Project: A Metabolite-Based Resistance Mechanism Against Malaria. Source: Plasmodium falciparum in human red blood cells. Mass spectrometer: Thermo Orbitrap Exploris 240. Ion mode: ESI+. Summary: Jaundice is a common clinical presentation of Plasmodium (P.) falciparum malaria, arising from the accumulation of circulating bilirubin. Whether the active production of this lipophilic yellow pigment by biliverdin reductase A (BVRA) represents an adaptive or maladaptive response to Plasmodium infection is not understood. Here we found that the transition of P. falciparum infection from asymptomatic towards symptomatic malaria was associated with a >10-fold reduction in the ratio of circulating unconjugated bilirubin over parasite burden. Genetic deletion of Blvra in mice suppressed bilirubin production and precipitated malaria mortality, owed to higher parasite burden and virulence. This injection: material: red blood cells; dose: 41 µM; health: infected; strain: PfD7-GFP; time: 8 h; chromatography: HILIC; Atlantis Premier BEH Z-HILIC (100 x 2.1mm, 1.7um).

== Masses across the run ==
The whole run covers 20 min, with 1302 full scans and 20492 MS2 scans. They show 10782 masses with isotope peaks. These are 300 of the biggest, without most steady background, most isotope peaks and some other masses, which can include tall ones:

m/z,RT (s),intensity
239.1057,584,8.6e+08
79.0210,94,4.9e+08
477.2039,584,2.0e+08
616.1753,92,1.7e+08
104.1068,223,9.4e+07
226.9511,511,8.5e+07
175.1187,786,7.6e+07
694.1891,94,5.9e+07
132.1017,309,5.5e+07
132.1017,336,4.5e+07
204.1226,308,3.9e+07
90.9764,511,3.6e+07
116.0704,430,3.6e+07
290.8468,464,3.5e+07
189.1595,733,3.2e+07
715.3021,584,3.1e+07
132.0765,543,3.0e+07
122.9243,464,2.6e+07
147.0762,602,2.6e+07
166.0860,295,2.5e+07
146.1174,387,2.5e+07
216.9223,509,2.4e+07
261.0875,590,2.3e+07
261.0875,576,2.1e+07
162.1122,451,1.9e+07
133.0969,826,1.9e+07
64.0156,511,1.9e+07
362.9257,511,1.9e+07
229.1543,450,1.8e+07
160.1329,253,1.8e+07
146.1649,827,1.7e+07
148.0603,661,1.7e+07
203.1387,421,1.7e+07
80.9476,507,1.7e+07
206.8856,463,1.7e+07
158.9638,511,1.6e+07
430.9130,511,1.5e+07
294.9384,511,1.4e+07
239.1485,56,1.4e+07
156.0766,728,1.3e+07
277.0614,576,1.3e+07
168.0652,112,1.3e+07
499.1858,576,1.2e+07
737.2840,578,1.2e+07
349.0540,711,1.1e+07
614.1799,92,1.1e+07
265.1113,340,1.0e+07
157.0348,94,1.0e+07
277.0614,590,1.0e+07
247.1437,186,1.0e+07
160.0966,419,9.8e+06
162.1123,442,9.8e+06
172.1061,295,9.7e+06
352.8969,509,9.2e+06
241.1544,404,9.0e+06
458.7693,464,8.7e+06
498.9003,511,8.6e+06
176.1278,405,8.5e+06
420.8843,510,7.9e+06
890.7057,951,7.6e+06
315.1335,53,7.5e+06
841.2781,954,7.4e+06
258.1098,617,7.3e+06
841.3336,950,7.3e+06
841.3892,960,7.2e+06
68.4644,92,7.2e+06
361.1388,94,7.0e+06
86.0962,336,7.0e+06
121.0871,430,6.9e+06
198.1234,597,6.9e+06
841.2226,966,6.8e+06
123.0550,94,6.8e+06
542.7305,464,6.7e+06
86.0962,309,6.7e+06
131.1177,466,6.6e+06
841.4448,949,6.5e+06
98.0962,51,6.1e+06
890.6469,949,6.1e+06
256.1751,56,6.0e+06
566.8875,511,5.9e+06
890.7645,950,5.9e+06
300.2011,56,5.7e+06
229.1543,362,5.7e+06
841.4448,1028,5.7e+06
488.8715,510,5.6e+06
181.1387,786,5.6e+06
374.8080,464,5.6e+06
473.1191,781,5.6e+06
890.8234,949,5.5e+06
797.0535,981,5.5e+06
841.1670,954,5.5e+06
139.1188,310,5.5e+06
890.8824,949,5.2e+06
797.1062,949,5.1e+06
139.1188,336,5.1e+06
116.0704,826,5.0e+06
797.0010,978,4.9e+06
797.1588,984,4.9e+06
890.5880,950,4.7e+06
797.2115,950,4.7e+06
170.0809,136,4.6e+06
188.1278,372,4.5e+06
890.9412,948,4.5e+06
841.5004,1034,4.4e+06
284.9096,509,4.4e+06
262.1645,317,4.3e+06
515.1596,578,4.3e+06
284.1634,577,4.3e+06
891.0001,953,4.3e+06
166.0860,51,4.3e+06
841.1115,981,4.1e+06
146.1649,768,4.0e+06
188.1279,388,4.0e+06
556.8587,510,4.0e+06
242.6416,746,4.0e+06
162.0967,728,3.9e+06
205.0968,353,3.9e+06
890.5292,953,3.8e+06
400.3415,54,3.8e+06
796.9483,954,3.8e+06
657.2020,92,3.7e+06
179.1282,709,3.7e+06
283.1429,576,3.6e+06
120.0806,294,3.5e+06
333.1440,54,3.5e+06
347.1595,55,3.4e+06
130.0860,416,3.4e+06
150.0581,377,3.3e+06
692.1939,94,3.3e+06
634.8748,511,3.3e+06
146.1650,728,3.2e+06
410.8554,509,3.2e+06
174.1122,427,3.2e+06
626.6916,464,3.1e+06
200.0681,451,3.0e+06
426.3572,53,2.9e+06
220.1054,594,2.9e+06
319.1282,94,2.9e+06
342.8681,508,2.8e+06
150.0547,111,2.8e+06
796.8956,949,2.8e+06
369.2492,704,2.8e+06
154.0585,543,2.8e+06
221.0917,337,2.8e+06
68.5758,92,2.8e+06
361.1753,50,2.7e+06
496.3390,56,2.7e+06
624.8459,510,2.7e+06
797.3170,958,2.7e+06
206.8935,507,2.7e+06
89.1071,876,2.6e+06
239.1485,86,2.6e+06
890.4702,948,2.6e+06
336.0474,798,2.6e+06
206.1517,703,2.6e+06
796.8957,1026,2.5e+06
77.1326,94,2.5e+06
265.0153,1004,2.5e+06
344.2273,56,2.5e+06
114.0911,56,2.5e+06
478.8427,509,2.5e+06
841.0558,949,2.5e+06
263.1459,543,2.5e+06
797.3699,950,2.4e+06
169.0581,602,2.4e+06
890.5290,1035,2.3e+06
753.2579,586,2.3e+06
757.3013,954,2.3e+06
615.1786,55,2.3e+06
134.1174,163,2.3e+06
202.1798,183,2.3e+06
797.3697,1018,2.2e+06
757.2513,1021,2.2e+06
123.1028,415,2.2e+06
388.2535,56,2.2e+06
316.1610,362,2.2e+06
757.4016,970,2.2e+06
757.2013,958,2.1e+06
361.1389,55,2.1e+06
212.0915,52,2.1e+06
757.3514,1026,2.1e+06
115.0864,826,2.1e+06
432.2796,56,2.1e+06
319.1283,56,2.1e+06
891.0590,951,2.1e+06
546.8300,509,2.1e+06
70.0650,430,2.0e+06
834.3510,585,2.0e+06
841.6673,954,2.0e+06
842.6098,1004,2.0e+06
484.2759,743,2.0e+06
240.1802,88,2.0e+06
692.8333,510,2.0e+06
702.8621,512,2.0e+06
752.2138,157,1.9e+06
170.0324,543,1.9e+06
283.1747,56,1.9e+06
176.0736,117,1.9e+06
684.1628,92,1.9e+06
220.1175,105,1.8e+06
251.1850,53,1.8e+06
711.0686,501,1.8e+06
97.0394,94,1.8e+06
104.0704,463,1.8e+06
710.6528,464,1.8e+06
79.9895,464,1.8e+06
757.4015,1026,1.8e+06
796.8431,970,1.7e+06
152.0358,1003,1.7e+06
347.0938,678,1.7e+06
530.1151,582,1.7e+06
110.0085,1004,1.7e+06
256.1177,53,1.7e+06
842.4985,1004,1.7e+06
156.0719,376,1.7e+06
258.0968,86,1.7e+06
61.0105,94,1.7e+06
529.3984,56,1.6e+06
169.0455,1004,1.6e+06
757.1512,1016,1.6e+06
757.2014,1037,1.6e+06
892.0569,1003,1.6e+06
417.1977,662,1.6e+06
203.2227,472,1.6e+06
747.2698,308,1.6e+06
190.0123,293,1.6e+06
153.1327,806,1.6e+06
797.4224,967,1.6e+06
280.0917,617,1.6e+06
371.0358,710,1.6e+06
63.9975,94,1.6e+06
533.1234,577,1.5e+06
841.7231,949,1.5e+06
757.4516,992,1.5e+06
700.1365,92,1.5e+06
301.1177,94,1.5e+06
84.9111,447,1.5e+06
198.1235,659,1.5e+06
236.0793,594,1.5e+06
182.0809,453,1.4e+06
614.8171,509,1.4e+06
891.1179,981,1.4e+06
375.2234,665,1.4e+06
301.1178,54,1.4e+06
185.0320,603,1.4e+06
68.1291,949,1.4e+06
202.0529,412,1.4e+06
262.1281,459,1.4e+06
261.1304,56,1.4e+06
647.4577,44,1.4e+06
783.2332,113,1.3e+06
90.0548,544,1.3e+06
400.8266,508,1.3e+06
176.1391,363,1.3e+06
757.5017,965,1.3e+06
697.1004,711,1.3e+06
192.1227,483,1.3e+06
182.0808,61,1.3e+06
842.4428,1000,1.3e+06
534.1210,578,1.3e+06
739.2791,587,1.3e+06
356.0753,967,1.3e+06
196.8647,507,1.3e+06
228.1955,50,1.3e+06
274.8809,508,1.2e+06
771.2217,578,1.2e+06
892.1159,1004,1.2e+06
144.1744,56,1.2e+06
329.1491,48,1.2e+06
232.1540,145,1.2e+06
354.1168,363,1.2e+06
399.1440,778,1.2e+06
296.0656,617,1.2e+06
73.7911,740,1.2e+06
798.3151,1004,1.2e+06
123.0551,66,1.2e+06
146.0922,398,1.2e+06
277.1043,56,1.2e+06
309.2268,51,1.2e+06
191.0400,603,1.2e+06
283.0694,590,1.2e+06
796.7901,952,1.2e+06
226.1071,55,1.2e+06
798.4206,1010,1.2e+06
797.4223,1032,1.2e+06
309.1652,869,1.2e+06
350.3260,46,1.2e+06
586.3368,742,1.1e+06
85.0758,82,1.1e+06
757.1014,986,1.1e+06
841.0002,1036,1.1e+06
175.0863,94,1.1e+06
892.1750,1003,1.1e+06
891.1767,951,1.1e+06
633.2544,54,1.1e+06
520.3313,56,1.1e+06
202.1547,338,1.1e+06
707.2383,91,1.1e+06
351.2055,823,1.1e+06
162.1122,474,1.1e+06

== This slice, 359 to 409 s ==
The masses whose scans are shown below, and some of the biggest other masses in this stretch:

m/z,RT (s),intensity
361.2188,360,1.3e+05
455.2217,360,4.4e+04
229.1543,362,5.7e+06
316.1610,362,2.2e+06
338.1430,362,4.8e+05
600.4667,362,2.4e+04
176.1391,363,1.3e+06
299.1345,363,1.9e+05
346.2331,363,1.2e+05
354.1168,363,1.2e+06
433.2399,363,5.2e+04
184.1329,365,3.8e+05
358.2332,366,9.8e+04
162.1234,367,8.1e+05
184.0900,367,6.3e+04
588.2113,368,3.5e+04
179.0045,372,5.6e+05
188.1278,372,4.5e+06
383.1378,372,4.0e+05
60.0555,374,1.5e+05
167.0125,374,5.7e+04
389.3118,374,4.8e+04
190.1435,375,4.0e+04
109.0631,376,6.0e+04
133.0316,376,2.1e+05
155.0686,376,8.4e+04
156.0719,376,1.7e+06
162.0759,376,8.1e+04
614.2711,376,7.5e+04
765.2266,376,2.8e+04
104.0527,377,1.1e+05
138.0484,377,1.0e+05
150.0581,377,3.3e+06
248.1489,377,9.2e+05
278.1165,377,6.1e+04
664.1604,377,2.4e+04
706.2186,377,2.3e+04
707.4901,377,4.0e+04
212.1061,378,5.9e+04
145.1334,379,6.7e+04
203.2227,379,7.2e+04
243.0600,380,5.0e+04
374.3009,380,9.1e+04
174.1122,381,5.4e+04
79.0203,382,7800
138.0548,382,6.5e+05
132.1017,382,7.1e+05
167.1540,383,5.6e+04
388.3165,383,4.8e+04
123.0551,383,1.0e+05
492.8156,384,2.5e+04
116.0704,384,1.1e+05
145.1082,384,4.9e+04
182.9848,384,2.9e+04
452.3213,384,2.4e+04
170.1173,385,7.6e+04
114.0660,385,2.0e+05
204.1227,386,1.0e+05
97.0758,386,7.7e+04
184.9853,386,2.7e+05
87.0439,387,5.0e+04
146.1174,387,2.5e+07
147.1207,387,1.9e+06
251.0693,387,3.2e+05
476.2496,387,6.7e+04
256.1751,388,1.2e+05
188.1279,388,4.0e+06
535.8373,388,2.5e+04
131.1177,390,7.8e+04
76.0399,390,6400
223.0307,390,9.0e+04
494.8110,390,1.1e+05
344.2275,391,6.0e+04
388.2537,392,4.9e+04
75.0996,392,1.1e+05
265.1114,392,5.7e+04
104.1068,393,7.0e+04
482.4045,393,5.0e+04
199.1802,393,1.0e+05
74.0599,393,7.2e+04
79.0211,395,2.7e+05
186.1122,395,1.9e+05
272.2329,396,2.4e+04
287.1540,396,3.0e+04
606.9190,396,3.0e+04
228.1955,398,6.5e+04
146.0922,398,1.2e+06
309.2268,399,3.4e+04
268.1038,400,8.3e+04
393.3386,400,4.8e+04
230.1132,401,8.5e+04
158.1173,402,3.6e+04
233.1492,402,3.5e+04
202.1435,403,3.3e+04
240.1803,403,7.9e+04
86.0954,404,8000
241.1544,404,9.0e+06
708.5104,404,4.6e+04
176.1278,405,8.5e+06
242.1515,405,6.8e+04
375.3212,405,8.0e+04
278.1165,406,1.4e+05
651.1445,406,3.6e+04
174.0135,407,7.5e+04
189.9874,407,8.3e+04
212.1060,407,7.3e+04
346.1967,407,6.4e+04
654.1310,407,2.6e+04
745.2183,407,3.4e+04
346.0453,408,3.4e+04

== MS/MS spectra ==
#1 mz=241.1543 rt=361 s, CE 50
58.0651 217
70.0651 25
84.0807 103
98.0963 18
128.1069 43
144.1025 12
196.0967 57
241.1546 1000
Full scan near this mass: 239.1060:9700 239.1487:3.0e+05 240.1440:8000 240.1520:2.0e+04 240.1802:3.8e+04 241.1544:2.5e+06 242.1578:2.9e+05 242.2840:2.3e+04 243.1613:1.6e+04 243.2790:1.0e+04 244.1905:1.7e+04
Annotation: Ion formula C12H21N2O3+; adduct and structure open. Confidence 1.00. Class: Carboxylic acids and derivatives.
Peak assignments: 58.0651 C3H8N+ | 70.0651 C4H8N+ | 84.0807 C5H10N+ | 98.0963 C6H12N+ | 128.1069 C7H14NO+ | 144.1025 C7H14NO2+ | 196.0967 C10H14NO3+ | 241.1546 precursor

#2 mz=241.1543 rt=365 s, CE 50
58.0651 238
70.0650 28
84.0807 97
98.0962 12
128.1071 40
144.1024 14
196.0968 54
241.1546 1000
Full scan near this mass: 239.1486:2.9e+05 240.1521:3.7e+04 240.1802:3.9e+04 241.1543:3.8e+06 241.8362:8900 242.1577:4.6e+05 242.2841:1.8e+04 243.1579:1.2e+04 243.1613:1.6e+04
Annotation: Ion formula C12H21N2O3+; adduct and structure open. Confidence 1.00. Class: Carboxylic acids and derivatives.
Peak assignments: 58.0651 C3H8N+ | 70.0650 C4H8N+ | 84.0807 C5H10N+ | 98.0962 C6H12N+ | 128.1071 C7H14NO+ | 144.1024 C7H14NO2+ | 196.0968 C10H14NO3+ | 241.1546 precursor

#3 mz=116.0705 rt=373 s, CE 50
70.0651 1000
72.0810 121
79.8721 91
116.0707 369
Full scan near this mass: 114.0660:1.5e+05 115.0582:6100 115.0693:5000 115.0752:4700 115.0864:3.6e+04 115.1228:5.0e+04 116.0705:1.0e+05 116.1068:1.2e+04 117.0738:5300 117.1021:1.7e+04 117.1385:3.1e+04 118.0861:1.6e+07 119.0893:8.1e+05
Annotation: C5H10NO2+; most likely C5H9NO2 as [M+H]+. No structure assigned. Confidence 0.82. Class: Carboxylic acids and derivatives.
Peak assignments: 70.0651 C4H8N+ | 72.0810 C4H10N+ | 116.0707 precursor
Candidates for C5H9NO2 [M+H]+, with the chance of each: Proline, O=C(O)C1CCCN1: 0.18 | Allylglycine, C=CCC(N)C(=O)O: 0.03 | none of these: 0.79

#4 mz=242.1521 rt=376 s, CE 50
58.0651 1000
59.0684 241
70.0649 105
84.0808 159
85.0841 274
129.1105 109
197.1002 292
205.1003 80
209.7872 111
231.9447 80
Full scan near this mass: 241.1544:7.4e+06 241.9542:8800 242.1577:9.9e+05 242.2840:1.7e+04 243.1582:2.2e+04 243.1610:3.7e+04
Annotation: Fragments with one fitting formula: 84.0808 C5H10N+, 70.0649 C4H8N+, 58.0651 C3H8N+. Often a marker: 84.0808 (lysine or pipecolate immonium); isomers are possible. The spectrum may be mixed.

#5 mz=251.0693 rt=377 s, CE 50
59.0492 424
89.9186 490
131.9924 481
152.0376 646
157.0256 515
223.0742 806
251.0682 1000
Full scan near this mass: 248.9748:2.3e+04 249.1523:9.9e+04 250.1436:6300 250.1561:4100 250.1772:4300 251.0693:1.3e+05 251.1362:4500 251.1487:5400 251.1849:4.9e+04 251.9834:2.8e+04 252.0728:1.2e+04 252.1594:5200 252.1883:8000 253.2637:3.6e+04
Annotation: Best ion formula, uncertain: C8H15N2O5S+. Confidence 0.79.
Peak assignments: 59.0492 C3H7O+ | 131.9924 C3H2NO5+ | 152.0376 C4H10NO3S+ | 223.0742 C7H15N2O4S+ | 251.0682 precursor

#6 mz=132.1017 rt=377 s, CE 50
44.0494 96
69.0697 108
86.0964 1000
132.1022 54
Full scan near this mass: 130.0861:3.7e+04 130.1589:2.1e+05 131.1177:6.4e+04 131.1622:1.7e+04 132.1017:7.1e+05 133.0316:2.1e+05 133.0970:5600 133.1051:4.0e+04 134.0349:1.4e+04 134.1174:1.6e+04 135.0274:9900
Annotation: [M+H]+ of C6H13NO2; probably Leucine, CC(C)CC(N)C(=O)O or a near isomer. Confidence 0.83. Class: Carboxylic acids and derivatives.
Peak assignments: 44.0494 C2H6N+ | 69.0697 C5H9+ | 86.0964 C5H12N+ | 132.1022 precursor

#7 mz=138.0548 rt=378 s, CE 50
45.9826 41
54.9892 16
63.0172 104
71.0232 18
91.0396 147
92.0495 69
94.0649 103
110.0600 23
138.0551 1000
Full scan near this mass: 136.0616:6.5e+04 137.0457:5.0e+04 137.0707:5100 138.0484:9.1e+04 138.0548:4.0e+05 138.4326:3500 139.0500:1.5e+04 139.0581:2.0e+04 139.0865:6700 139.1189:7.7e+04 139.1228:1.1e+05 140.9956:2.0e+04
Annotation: Ion formula C7H8NO2+; adduct and structure open.

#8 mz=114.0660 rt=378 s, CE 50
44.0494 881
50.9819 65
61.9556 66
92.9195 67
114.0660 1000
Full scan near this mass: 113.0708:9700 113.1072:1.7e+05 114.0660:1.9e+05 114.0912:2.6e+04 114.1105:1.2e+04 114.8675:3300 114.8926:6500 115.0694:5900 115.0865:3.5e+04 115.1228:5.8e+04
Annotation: C4H8N3O+; most likely C4H7N3O as [M+H]+. No structure assigned. Confidence 0.83.
Peak assignments: 44.0494 C2H6N+ | 114.0660 precursor
Candidates for C4H7N3O [M+H]+, with the chance of each: Creatinine, CN1CC(=O)NC1=N: 0.37 | none of these: 0.63

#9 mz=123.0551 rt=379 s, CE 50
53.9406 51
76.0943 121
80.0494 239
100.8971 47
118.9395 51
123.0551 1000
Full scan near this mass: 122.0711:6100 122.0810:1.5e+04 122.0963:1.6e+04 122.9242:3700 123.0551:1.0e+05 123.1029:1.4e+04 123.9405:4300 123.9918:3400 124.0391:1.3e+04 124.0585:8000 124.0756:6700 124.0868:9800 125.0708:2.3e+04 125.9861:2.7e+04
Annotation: C6H7N2O+; most likely C6H6N2O as [M+H]+. No structure assigned.

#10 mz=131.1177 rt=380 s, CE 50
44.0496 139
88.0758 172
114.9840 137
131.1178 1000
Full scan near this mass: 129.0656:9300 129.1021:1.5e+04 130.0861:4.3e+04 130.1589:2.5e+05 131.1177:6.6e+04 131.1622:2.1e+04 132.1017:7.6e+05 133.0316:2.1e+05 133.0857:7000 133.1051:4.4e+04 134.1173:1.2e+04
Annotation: C6H15N2O+; most likely C6H14N2O as [M+H]+. No structure assigned. Confidence 0.87.
Peak assignments: 44.0496 C2H6N+ | 88.0758 C4H10NO+ | 131.1178 precursor

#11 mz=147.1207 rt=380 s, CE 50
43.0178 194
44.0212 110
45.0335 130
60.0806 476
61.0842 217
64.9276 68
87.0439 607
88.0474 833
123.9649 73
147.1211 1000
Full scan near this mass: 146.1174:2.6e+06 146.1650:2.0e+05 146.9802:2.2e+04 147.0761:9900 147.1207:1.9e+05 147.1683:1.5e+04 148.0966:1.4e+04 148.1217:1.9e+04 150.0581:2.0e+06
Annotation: Ion formula C7H16NO2+; adduct and structure open. What was isolated is the M+1 isotope of that ion. Confidence 0.98.

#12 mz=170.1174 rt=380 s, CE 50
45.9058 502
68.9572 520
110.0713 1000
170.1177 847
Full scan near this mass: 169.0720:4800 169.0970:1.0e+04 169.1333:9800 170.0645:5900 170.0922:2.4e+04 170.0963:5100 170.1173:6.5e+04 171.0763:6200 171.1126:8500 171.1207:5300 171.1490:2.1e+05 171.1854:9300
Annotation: Best ion formula, uncertain: C9H16NO2+.

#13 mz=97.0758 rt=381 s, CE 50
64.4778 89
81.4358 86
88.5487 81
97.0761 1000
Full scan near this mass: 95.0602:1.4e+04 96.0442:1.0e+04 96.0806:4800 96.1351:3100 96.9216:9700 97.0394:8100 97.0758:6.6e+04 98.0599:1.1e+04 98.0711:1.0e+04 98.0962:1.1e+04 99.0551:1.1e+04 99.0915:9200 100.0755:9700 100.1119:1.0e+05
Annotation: Ion formula C5H9N2+; adduct and structure open. A better scan would help confirm this.

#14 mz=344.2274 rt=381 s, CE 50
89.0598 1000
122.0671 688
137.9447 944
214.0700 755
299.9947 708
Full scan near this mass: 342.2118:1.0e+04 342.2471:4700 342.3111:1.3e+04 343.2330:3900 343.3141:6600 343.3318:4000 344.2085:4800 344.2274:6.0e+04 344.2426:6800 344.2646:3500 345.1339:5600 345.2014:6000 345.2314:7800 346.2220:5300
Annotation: [M+NH4]+ of C14H30O8, probably heptaethylene glycol, OCCOCCOCCOCCOCCOCCOCCO. Much of the strong signal is not assigned to this ion.

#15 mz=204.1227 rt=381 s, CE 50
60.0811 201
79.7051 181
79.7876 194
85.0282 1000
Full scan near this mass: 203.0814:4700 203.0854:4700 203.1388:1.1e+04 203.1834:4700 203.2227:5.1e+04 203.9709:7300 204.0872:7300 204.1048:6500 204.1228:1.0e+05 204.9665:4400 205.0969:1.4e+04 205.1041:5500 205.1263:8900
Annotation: Ion formula C9H18NO4+; adduct and structure open. Confidence 1.00.
Peak assignments: 60.0811 C3H10N+ | 85.0282 C4H5O2+

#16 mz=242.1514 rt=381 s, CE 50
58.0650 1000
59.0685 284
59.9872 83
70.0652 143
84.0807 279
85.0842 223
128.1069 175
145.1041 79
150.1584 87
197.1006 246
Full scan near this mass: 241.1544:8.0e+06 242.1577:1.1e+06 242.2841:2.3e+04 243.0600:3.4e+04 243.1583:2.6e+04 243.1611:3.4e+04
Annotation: Fragments with one fitting formula: 128.1069 C7H14NO+, 84.0807 C5H10N+, 70.0652 C4H8N+, 58.0650 C3H8N+. Often a marker: 84.0807 (lysine or pipecolate immonium); isomers are possible. The spectrum may be mixed.

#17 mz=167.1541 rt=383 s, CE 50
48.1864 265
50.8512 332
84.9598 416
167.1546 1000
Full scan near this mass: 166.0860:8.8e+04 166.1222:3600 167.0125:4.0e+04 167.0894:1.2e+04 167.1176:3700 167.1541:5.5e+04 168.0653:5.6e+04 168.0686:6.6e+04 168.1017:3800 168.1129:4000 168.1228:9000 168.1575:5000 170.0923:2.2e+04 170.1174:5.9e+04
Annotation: Best ion formula, uncertain: C10H19N2+. A better scan would help confirm this. Much of the strong signal is not assigned to this ion. The spectrum may be mixed.

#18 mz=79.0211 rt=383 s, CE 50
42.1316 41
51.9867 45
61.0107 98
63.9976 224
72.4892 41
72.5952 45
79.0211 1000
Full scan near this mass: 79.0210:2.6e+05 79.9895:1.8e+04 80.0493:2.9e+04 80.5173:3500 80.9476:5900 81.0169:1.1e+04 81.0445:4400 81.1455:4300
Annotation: [M+H]+ of C2H6OS; a weak lead is Dimethyl sulfoxide, C[S+](C)[O-] or something close to it. Confidence 0.66.
Peak assignments: 61.0107 C2H5S+ | 79.0211 precursor
Candidates for C2H6OS [M+H]+, with the chance of each: Dimethyl sulfoxide, C[S+](C)[O-]: 0.34 | 2-Mercaptoethanol, OCCS: 0.20 | CC[SH]=O: 0.05 | none of these: 0.41

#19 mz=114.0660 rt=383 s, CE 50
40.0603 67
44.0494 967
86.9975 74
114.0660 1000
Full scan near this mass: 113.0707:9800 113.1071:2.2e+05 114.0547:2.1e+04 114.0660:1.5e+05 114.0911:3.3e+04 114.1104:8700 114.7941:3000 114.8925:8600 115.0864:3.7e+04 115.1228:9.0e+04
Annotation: C4H8N3O+; most likely C4H7N3O as [M+H]+. No structure assigned. Confidence 0.83.
Peak assignments: 44.0494 C2H6N+ | 114.0660 precursor
Candidates for C4H7N3O [M+H]+, with the chance of each: Creatinine, CN1CC(=O)NC1=N: 0.37 | none of these: 0.63

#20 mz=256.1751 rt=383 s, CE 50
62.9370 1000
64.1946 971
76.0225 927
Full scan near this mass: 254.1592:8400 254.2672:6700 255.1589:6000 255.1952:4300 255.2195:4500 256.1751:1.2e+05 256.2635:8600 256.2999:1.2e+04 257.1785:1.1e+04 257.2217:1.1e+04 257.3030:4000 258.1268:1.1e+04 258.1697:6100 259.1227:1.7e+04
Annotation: Best ion formula, uncertain: C10H26NO6+. Another ion of the same compound would help confirm this. Much of the strong signal is not assigned to this ion.

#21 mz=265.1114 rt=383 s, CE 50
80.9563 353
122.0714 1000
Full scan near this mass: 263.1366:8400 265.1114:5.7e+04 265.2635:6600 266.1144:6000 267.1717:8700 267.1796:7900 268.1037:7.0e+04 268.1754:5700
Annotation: Ion formula C12H17N4OS+; adduct and structure open. Confidence 0.97. Class: Diazines. A better scan would help confirm this.
Peak assignments: 122.0714 C6H8N3+

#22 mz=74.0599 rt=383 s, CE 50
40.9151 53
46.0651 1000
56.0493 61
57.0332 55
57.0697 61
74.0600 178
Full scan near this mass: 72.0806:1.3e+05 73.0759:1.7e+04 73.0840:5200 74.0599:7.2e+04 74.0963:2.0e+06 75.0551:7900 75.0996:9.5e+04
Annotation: C3H8NO+; most likely C3H7NO as [M+H]+. No structure assigned. Confidence 0.98. The spectrum may be mixed.
Peak assignments: 46.0651 C2H8N+ | 56.0493 C3H6N+ | 57.0332 C3H5O+ | 74.0600 precursor
Candidates for C3H7NO [M+H]+, with the chance of each: Dimethylformamide, CN(C)C=O: 0.49 | N-Methylacetamide, CNC(C)=O: 0.11 | none of these: 0.40

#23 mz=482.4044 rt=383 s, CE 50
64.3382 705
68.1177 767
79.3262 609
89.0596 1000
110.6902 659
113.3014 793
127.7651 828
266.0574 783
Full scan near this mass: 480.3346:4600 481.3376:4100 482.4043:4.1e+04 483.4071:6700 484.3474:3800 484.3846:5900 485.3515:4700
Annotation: Best ion formula, uncertain: C25H56NO7+. A better scan would help confirm this. Much of the strong signal is not assigned to this ion.

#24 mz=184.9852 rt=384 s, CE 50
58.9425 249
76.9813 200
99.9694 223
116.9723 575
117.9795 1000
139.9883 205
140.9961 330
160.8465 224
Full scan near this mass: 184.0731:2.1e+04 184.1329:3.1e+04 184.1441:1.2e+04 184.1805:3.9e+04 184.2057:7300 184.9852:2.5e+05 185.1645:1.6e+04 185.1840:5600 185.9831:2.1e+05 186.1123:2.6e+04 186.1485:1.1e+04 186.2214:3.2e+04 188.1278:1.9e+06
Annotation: Likely inorganic or metal-containing ion. Confidence 0.80.

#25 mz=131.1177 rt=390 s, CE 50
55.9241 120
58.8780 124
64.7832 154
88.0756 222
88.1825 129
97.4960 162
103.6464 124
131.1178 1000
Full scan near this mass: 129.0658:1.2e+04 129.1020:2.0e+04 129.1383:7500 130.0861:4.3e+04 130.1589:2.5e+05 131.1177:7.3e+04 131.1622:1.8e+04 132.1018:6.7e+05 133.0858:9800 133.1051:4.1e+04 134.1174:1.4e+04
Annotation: Ion formula C6H15N2O+; adduct and structure open. A better scan would help confirm this.

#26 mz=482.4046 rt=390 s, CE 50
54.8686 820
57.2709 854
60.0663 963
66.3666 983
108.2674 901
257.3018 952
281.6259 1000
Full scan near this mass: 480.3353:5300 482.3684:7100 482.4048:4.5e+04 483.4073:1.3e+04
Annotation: Best ion formula, uncertain: C25H56NO7+. A better scan would help confirm this. Much of the strong signal is not assigned to this ion.

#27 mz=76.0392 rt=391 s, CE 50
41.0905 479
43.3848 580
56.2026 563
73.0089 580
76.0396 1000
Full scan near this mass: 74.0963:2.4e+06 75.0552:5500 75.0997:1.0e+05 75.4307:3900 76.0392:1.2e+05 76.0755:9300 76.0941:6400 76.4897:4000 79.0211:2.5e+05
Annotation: Best ion formula, uncertain: C2H6NO2+. A better scan would help confirm this. Much of the strong signal is not assigned to this ion.

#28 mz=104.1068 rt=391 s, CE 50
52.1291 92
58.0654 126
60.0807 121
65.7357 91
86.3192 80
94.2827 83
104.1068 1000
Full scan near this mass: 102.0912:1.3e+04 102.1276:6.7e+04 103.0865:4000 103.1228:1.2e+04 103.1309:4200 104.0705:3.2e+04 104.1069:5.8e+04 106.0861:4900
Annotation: [M]+ of C5H14NO: Choline, C[N+](C)(C)CCO.

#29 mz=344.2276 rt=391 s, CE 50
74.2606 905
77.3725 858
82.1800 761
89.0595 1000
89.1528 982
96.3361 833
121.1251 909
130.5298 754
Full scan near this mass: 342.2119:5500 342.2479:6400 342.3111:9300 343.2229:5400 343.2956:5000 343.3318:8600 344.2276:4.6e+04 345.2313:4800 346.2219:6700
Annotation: Best ion formula, uncertain: C14H34NO8+. A better scan would help confirm this. Much of the strong signal is not assigned to this ion.

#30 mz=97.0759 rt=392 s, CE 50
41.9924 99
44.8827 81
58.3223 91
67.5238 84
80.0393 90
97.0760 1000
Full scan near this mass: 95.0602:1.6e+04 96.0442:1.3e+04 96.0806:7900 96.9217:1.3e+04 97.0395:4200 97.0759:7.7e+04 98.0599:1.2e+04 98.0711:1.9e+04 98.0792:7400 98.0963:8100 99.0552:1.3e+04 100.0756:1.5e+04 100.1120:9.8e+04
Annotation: Ion formula C5H9N2+; adduct and structure open. A better scan would help confirm this.

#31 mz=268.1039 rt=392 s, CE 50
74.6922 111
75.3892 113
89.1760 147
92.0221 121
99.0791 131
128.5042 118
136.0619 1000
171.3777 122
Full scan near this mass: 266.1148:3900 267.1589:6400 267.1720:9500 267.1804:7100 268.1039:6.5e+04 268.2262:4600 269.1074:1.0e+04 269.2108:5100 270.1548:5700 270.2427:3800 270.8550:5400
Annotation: Ion formula C10H14N5O4+; adduct and structure open. Confidence 0.93.
Peak assignments: 136.0619 C5H6N5+
Candidates for C10H13N5O4 [M+H]+, with the chance of each: 2-(hydroxymethyl)-5-(2-imino-1H-purin-9-yl)oxolane-3,4-diol, N=c1nc2c(c[nH]1)ncn2C1OC(CO)C(O)C1O: 0.15 | Adenosine, Nc1ncnc2c1ncn2C1OC(CO)C(O)C1O: 0.05 | none of these: 0.80

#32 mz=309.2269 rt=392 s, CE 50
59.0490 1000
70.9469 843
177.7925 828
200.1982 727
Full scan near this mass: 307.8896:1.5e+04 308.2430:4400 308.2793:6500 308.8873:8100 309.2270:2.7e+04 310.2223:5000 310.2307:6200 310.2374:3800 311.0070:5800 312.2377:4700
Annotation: Ion formula C15H33O6+; adduct and structure open. A better scan would help confirm this.

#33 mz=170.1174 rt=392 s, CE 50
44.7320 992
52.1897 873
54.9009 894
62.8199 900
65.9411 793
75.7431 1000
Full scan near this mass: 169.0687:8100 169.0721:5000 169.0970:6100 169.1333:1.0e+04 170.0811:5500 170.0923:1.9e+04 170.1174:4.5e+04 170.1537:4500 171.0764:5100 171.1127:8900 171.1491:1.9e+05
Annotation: Best ion formula, uncertain: C9H16NO2+. A better scan would help confirm this. Much of the strong signal is not assigned to this ion.

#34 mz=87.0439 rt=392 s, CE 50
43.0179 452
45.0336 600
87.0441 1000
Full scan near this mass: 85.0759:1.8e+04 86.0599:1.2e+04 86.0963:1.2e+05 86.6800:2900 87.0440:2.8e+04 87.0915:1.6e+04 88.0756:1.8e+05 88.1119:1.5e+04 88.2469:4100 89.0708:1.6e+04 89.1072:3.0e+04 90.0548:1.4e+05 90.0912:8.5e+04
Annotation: C4H7O2+; most likely C4H6O2 as [M+H]+. No structure assigned. Confidence 0.83.
Peak assignments: 43.0179 C2H3O+ | 45.0336 C2H5O+ | 87.0441 precursor
Candidates for C4H8O3 [M+H-H2O]+, with the chance of each: 3-hydroxybutyric acid, CC(O)CC(=O)O: 0.14 | none of these: 0.86

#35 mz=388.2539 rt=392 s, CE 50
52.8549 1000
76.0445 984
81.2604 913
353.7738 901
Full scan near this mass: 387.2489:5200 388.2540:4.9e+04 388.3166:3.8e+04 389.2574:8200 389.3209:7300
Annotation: Best ion formula, uncertain: C16H38NO9+. A better scan would help confirm this. Much of the strong signal is not assigned to this ion.

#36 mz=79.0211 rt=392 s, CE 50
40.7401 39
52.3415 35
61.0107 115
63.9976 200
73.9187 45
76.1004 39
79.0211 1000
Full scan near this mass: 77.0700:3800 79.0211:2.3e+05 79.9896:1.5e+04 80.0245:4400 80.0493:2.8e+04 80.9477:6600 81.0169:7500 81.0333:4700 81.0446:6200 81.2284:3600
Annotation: Best ion formula, uncertain: C2H7OS+. Confidence 0.79.
Peak assignments: 61.0107 C2H5S+ | 79.0211 precursor
Candidates for C2H6OS [M+H]+, with the chance of each: Dimethyl sulfoxide, C[S+](C)[O-]: 0.14 | 2-Mercaptoethanol, OCCS: 0.03 | none of these: 0.83

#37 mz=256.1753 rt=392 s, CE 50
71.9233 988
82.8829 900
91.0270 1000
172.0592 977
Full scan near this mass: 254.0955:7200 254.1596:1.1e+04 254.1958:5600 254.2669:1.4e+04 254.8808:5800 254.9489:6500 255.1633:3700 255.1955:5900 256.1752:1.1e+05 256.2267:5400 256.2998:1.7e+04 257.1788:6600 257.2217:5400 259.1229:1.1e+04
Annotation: Best ion formula, uncertain: C10H26NO6+. Another ion of the same compound would help confirm this. Much of the strong signal is not assigned to this ion.

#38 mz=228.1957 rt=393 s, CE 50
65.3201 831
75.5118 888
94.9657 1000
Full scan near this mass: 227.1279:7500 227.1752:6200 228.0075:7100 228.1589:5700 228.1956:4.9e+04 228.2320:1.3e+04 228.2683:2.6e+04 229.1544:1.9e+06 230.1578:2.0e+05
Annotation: Ion formula C13H26NO2+; adduct and structure open. A better scan would help confirm this. Much of the strong signal is not assigned to this ion. The spectrum may be mixed.

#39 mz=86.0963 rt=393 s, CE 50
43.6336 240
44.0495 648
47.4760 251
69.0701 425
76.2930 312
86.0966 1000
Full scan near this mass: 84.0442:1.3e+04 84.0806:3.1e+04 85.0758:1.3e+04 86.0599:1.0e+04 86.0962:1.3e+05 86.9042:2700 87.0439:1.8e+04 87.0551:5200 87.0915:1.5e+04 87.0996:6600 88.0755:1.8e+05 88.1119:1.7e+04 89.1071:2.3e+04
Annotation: Ion formula C5H12N+; adduct and structure open. Possibly formed in the source. Confidence 1.00.
Peak assignments: 44.0495 C2H6N+ | 69.0701 C5H9+ | 86.0966 precursor

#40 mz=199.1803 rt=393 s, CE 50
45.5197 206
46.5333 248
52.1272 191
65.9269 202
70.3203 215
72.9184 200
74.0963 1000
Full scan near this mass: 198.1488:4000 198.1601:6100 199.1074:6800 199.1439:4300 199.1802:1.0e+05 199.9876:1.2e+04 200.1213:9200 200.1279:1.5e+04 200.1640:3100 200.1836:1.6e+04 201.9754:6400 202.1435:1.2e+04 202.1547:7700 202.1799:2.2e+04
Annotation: Best ion formula, uncertain: C11H23N2O+. Much of the strong signal is not assigned to this ion.

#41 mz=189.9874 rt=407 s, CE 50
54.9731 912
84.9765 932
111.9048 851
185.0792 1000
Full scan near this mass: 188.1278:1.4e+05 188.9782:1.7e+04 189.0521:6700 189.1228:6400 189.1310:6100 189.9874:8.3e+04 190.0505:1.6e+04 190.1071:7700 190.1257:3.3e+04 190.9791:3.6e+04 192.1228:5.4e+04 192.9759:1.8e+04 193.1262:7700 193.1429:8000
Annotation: Likely inorganic or metal-containing ion. Confidence 0.65.

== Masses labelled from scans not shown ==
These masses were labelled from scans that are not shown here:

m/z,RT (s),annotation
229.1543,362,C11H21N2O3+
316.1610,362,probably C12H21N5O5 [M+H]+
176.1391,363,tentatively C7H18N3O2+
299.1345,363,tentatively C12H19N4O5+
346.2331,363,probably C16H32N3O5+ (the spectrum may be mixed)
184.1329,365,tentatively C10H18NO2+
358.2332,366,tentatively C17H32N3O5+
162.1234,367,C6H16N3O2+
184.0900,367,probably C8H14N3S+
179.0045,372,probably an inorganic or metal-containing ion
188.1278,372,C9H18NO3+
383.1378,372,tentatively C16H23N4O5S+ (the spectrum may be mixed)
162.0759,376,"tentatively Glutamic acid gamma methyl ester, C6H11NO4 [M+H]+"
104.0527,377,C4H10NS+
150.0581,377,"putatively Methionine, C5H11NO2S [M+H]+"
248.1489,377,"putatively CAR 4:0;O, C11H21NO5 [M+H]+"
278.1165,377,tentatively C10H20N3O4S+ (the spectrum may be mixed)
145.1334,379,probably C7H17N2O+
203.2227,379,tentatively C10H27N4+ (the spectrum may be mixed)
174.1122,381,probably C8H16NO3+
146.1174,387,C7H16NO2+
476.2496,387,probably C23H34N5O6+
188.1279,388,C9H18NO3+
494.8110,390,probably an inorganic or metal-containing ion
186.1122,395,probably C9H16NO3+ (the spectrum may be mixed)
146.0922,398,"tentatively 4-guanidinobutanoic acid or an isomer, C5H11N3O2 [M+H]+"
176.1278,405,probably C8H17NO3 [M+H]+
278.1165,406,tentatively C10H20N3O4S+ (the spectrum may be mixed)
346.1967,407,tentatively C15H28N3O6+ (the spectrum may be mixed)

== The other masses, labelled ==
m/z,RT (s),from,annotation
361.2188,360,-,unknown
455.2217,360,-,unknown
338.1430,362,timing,probably [M+Na]+ of the molecule that gives 316.1610 (C12H21N5O5)
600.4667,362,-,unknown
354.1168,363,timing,probably [M+K]+ of the molecule that gives 316.1610 (C12H21N5O5)
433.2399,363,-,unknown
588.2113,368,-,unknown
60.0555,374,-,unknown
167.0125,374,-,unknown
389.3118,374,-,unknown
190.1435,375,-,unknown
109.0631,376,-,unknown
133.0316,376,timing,probably [M+H-NH3]+ of the molecule that gives 150.0581 (putatively Methionine)
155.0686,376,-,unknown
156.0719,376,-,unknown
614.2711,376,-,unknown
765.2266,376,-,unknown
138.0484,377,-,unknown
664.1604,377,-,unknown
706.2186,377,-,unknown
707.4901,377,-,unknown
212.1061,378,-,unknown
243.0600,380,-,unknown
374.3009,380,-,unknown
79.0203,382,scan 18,"tentatively Dimethyl sulfoxide or an isomer, C2H6OS [M+H]+, usually a lab contaminant"
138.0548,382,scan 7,probably C7H8NO2+
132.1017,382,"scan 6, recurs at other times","likely Leucine or an isomer, C6H13NO2 [M+H]+ (perhaps background, or a peak's tail)"
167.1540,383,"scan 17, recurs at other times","tentatively C10H19N2+ (the spectrum may be mixed) (perhaps background, or a peak's tail)"
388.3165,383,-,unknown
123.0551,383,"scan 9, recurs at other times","probably C6H6N2O [M+H]+ (perhaps background, or a peak's tail)"
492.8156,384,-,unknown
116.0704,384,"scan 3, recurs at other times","probably C5H9NO2 [M+H]+ (perhaps background, or a peak's tail)"
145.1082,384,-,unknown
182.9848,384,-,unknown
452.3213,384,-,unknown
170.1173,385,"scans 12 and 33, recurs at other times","tentatively C9H16NO2+ (perhaps background, or a peak's tail)"
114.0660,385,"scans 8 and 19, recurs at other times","probably C4H7N3O [M+H]+ (perhaps background, or a peak's tail)"
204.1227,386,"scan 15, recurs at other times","C9H18NO4+ (perhaps background, or a peak's tail)"
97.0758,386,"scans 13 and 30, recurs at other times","probably C5H9N2+ (perhaps background, or a peak's tail)"
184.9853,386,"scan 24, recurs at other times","probably an inorganic or metal-containing ion (perhaps background, or a peak's tail)"
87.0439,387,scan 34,probably C4H6O2 [M+H]+
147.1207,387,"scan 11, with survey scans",probably an isotope peak of 146.1174
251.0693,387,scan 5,tentatively C8H15N2O5S+
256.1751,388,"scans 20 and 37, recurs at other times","tentatively C10H26NO6+ (the spectrum may be mixed) (perhaps background, or a peak's tail)"
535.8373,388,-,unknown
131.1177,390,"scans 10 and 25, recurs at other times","probably C6H14N2O [M+H]+ (perhaps background, or a peak's tail)"
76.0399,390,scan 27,tentatively C2H6NO2+ (the spectrum may be mixed)
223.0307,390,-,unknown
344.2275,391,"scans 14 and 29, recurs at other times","likely heptaethylene glycol, C14H30O8 [M+NH4]+ (the spectrum may be mixed), usually a lab contaminant (perhaps background, or a peak's tail)"
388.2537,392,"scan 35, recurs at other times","tentatively C16H38NO9+ (the spectrum may be mixed) (perhaps background, or a peak's tail)"
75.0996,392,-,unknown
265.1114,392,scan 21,probably C12H17N4OS+
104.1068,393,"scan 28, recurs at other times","likely Choline, C5H14NO [M]+ (perhaps background, or a peak's tail)"
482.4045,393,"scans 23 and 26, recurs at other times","tentatively C25H56NO7+ (the spectrum may be mixed) (perhaps background, or a peak's tail)"
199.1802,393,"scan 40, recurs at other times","tentatively C11H23N2O+ (the spectrum may be mixed) (perhaps background, or a peak's tail)"
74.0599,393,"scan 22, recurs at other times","probably C3H7NO [M+H]+ (the spectrum may be mixed) (perhaps background, or a peak's tail)"
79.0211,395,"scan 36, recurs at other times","tentatively C2H7OS+ (perhaps background, or a peak's tail)"
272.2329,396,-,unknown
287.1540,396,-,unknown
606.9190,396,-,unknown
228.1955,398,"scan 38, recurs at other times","probably C13H26NO2+ (the spectrum may be mixed) (perhaps background, or a peak's tail)"
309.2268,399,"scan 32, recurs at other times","probably C15H33O6+ (perhaps background, or a peak's tail)"
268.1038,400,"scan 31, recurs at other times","C10H14N5O4+ (perhaps background, or a peak's tail)"
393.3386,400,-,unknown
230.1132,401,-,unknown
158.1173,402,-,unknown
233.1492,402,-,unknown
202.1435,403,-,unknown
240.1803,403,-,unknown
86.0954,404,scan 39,C5H12N+
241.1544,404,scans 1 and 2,C12H21N2O3+
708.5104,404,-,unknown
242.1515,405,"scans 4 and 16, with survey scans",probably an isotope peak of 241.1544
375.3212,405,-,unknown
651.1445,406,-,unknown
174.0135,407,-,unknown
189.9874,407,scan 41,probably an inorganic or metal-containing ion
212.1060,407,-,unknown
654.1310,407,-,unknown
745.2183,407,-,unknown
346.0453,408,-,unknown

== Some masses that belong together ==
- At 362 s, 3 masses probably come from one molecule, C12H21N5O5: 316.1610 [M+H]+, 338.1430 [M+Na]+ and 354.1168 [M+K]+.
- At 377 s, 2 masses probably come from one molecule, putatively Methionine (C5H11NO2S): 150.0581 [M+H]+ and 133.0316 [M+H-NH3]+.